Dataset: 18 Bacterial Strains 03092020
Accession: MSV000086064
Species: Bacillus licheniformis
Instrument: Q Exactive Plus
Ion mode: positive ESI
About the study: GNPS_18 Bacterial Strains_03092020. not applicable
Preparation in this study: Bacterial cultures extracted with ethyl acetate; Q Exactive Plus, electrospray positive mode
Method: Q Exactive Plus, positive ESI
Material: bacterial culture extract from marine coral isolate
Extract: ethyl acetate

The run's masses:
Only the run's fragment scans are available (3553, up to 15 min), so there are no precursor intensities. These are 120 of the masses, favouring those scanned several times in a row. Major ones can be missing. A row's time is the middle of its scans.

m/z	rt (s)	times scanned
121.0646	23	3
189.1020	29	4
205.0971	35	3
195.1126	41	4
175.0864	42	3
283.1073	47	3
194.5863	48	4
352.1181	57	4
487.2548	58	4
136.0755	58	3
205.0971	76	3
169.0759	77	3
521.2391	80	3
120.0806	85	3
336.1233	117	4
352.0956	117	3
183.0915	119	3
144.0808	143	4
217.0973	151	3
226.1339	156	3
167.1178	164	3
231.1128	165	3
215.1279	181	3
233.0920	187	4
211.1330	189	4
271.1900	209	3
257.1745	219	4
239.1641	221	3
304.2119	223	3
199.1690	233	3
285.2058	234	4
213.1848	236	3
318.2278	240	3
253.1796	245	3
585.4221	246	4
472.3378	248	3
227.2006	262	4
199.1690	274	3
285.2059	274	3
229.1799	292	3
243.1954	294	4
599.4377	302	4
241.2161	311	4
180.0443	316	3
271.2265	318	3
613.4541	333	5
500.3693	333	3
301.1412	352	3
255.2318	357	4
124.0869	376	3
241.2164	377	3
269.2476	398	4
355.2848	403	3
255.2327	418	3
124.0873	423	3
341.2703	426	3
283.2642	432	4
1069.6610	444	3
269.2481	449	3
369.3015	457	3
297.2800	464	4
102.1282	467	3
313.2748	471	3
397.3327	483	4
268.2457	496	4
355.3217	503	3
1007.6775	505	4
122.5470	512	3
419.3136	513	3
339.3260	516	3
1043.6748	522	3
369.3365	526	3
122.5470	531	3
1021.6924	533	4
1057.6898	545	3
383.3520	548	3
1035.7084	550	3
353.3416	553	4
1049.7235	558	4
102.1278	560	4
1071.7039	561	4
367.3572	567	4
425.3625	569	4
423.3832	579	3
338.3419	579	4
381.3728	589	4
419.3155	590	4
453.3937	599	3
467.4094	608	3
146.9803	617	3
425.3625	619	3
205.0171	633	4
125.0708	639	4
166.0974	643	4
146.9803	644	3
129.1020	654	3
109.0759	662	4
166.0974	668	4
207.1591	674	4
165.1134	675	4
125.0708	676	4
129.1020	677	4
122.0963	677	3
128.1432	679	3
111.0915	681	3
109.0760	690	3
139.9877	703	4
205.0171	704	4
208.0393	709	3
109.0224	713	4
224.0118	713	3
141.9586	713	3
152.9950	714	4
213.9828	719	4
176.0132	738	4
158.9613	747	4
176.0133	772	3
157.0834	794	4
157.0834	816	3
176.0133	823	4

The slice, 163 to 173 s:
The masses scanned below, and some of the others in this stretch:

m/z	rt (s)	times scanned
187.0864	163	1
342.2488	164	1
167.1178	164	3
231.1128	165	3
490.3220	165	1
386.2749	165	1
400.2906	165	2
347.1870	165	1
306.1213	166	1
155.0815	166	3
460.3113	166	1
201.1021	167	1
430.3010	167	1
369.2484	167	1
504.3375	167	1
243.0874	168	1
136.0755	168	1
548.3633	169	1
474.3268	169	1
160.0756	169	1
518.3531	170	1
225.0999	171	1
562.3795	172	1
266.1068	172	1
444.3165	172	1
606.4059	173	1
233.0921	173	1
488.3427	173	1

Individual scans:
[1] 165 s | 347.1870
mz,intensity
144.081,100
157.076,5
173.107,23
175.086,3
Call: Tentative formulas, best first: C21H23N4O+, score 0.82. If right, neutral C21H22N4O, [M+H]+. Assuming C21H23N4O+: assigned product ions: 173.107 C11H13N2+, 157.076 C10H9N2+, 144.081 C10H10N+. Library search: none.

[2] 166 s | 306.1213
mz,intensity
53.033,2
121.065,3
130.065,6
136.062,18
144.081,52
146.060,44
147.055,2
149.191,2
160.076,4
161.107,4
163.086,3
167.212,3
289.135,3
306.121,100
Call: By mass alone: 161.107 C10H13N2+, 144.081 C10H10N+, 136.062 C5H6N5+, 130.065 C9H8N+, 121.065 C8H9O+. Possible markers: 136.062 (protonated adenine). No confident formula. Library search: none.

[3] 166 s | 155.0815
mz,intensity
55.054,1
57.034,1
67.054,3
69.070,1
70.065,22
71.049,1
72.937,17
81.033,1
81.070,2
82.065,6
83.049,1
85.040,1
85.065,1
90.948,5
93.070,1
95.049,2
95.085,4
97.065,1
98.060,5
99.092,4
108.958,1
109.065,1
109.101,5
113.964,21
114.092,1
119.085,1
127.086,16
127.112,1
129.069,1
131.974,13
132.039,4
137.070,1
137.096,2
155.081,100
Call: [M+H]+ of C7H10N2O2; probably Cyclo-prolylglycine, O=C1NCC(=O)N2CCCC12 or a near isomer.

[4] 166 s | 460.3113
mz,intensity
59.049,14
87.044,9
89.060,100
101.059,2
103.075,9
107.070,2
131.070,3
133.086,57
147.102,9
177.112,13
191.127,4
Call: Likely formula C20H42O10 ([M+NH4]+, ion C20H46NO10+).
Chance of each structure for C20H42O10 [M+NH4]+: 9% CC(O)COC(C)COCCOCCOCCOCCOCCOCCOCCO (in silico); 6% CC(CO)OCC(C)OCCOCCOCCOCCOCCOCCOCCO (in silico); 85% something else
Fragment ions: 59.049 C3H7O+; 87.044 C4H7O2+; 89.060 C4H9O2+; 103.075 C5H11O2+; 133.086 C6H13O3+; 147.102 C7H15O3+; 177.112 C8H17O4+

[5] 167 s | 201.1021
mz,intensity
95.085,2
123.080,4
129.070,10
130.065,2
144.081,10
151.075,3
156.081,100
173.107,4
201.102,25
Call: Likely formula C12H12N2O ([M+H]+, ion C12H13N2O+).
Chance of each structure for C12H12N2O [M+H]+: 16% 1,3,4,5-tetrahydropyrido[4,3-b]indole-2-carbaldehyde, O=CN1CCc2[nH]c3ccccc3c2C1; 8% N-(4-phenyl-1,2-dihydropyridin-5-yl)formamide, O=CNC1=CNCC=C1c1ccccc1; 6% 3,4,5,6-tetrahydro-1H-azepino[4,5-b]indol-2-one, O=C1Cc2c([nH]c3ccccc23)CCN1; 5% 2,3,5,6-tetrahydro-1H-azepino[4,5-b]indol-4-one, O=C1Cc2[nH]c3ccccc3c2CCN1; 65% something else
Fragment ions: 129.070 C10H9+; 144.081 C10H10N+; 156.081 C11H10N+; 201.102 C12H13N2O+ (precursor)

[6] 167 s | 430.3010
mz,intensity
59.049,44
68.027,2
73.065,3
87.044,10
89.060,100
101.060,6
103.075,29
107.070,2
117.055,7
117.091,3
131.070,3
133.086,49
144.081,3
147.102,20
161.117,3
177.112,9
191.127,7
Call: Likely formula C19H40O9 ([M+NH4]+, ion C19H44NO9+). Likely class: Organooxygen compounds.
Fragment ions: 59.049 C3H7O+; 87.044 C4H7O2+; 89.060 C4H9O2+; 101.060 C5H9O2+; 103.075 C5H11O2+; 117.055 C5H9O3+; 133.086 C6H13O3+; 147.102 C7H15O3+; 177.112 C8H17O4+; 191.127 C9H19O4+

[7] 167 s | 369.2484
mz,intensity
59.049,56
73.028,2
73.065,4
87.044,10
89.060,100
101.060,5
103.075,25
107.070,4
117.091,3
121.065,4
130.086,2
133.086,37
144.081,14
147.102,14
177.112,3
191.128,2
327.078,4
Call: Likely formula C17H36O8 ([M+H]+, ion C17H37O8+).
Fragment ions: 59.049 C3H7O+; 73.065 C4H9O+; 87.044 C4H7O2+; 89.060 C4H9O2+; 101.060 C5H9O2+; 103.075 C5H11O2+; 121.065 C8H9O+; 133.086 C6H13O3+; 147.102 C7H15O3+

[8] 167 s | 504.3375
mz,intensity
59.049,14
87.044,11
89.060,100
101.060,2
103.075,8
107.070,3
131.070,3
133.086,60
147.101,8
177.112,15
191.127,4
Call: Likely formula C22H46O11 ([M+NH4]+, ion C22H50NO11+).
Chance of each structure for C22H46O11 [M+NH4]+: 8% CC(O)COC(C)COCCOCCOCCOCCOCCOCCOCCOCCO (in silico); 8% COCCOCCOCCOCCOCCOCCOCCOCCOCCOCCOC; 3% COCCOCCOCCOCCOCCOCCOCCOCCOCCOCCCO; 81% something else
Fragment ions: 59.049 C3H7O+; 87.044 C4H7O2+; 89.060 C4H9O2+; 103.075 C5H11O2+; 133.086 C6H13O3+; 147.101 C7H15O3+; 177.112 C8H17O4+

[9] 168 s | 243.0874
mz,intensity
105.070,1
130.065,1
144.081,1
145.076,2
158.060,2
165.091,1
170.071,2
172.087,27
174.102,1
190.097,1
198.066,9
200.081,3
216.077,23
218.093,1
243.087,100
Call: [M+H]+, C12H10N4O2, n1c(O)nc2nc3cc(C)c(C)cc3nc2c1O, lumichrome [level 2].
Fragment ions: 130.065 C9H8N+; 145.076 C9H9N2+; 170.071 C10H8N3+; 172.087 C10H10N3+; 198.066 C11H8N3O+; 200.081 C11H10N3O+; 216.077 C11H10N3O2+; 243.087 C12H11N4O2+ (precursor)

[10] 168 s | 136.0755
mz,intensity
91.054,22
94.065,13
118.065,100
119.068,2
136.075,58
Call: The ion is C8H10NO+.
Fragment ions: 91.054 C7H7+; 94.065 C6H8N+; 118.065 C8H8N+; 136.075 C8H10NO+ (precursor)

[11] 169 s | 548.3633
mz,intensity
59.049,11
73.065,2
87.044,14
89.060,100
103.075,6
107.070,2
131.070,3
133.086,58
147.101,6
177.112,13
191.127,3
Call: Likely formula C24H50O12 ([M+NH4]+, ion C24H54NO12+).
Chance of each structure for C24H50O12 [M+NH4]+: 13% CCOCCOCCOCCOCCOCCOCCOCCOCCOCCOCCOCCO (in silico); 87% something else
Fragment ions: 59.049 C3H7O+; 87.044 C4H7O2+; 89.060 C4H9O2+; 103.075 C5H11O2+; 133.086 C6H13O3+; 147.101 C7H15O3+; 177.112 C8H17O4+

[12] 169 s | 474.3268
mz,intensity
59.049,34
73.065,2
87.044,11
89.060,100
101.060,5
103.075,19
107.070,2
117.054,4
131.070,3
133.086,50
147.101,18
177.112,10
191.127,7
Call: Likely formula C21H44O10 ([M+NH4]+, ion C21H48NO10+).
Chance of each structure for C21H44O10 [M+NH4]+: 12% CCOCCOCCOCCOCCOCCOCCOCCOCCOCCOC; 88% something else
Fragment ions: 59.049 C3H7O+; 87.044 C4H7O2+; 89.060 C4H9O2+; 101.060 C5H9O2+; 103.075 C5H11O2+; 133.086 C6H13O3+; 147.101 C7H15O3+; 177.112 C8H17O4+; 191.127 C9H19O4+

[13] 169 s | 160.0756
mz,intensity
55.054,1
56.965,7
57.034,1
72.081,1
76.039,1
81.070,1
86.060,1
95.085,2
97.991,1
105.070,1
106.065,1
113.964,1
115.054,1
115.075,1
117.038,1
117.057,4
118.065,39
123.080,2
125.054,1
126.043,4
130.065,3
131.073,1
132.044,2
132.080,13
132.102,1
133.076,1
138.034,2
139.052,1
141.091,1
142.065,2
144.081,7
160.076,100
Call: Likely formula C10H9NO ([M+H]+, ion C10H10NO+).
Chance of each structure for C10H9NO [M+H]+: 11% Indole-3-acetaldehyde, O=CCc1c[nH]c2ccccc12; 89% something else
Fragment ions: 118.065 C8H8N+; 130.065 C9H8N+; 132.080 C9H10N+; 142.065 C10H8N+; 160.076 C10H10NO+ (precursor)

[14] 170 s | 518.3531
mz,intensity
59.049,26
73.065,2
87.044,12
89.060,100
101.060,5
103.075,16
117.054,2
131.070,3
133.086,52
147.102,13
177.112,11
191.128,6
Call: Likely formula C23H48O11 ([M+NH4]+, ion C23H52NO11+). Likely class: Organooxygen compounds.
Fragment ions: 59.049 C3H7O+; 87.044 C4H7O2+; 89.060 C4H9O2+; 101.060 C5H9O2+; 103.075 C5H11O2+; 133.086 C6H13O3+; 147.102 C7H15O3+; 177.112 C8H17O4+; 191.128 C9H19O4+

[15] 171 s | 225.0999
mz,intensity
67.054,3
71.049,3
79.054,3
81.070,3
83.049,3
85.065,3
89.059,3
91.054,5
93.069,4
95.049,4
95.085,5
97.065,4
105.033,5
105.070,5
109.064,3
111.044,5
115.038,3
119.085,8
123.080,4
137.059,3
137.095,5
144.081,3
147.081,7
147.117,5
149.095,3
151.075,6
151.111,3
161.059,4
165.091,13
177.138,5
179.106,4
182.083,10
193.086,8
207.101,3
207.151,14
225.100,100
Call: By mass alone: 144.081 C10H10N+, 119.085 C9H11+, 109.064 C7H9O+, 105.070 C8H9+, 97.065 C6H9O+, 95.085 C7H11+, 95.049 C6H7O+, 93.069 C7H9+, 91.054 C7H7+, 89.059 C4H9O2+, 85.065 C5H9O+, 83.049 C5H7O+, 81.070 C6H9+, 79.054 C6H7+, 71.049 C4H7O+, 67.054 C5H7+. Possible markers: 91.054 (benzyl or tropylium), 89.059 (polyethylene glycol unit). No confident formula. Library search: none.

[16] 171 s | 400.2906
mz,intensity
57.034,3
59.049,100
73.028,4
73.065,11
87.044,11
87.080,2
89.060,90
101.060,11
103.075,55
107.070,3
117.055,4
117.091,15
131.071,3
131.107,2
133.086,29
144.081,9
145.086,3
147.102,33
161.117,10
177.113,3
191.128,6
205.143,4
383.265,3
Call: Likely formula C18H38O8 ([M+NH4]+, ion C18H42NO8+). Likely class: Organooxygen compounds.
Fragment ions: 59.049 C3H7O+; 73.065 C4H9O+; 87.044 C4H7O2+; 89.060 C4H9O2+; 101.060 C5H9O2+; 103.075 C5H11O2+; 117.091 C6H13O2+; 133.086 C6H13O3+; 147.102 C7H15O3+; 161.117 C8H17O3+; 191.128 C9H19O4+; 205.143 C10H21O4+

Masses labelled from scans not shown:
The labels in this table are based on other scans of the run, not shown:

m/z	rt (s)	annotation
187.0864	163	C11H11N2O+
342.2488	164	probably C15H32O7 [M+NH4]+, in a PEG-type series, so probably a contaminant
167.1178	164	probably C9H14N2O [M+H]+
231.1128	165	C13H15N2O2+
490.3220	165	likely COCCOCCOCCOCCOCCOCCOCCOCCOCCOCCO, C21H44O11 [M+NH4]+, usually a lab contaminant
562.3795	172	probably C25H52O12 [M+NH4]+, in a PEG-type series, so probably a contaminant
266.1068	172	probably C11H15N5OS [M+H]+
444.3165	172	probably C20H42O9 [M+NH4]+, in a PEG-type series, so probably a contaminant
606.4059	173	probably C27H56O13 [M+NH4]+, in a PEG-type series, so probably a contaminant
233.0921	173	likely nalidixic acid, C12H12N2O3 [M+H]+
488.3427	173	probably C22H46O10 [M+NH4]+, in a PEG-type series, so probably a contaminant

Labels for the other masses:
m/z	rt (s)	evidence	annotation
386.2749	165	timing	probably [M+NH4]+ of the molecule that gives 369.2484 (C17H36O8)
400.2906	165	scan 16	probably C18H38O8 [M+NH4]+, in a PEG-type series, so probably a contaminant
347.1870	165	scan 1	unknown
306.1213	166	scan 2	unknown
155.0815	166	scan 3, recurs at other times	likely Cyclo-prolylglycine or an isomer, C7H10N2O2 [M+H]+ (perhaps background, or a peak's tail)
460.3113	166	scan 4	probably C20H42O10 [M+NH4]+, in a PEG-type series, so probably a contaminant
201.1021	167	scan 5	probably C12H12N2O [M+H]+
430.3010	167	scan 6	probably C19H40O9 [M+NH4]+, in a PEG-type series, so probably a contaminant
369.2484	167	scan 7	probably C17H36O8 [M+H]+
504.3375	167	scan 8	probably C22H46O11 [M+NH4]+, in a PEG-type series, so probably a contaminant
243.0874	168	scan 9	putatively lumichrome, C12H10N4O2 [M+H]+
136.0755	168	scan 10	C8H10NO+
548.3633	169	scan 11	probably C24H50O12 [M+NH4]+, in a PEG-type series, so probably a contaminant
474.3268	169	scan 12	probably C21H44O10 [M+NH4]+, in a PEG-type series, so probably a contaminant
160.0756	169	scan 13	probably C10H9NO [M+H]+
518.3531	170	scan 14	probably C23H48O11 [M+NH4]+, in a PEG-type series, so probably a contaminant
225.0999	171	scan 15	unknown

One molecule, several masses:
- At 167 s, 2 masses probably come from one molecule, C17H36O8: 369.2484 [M+H]+ and 386.2749 [M+NH4]+.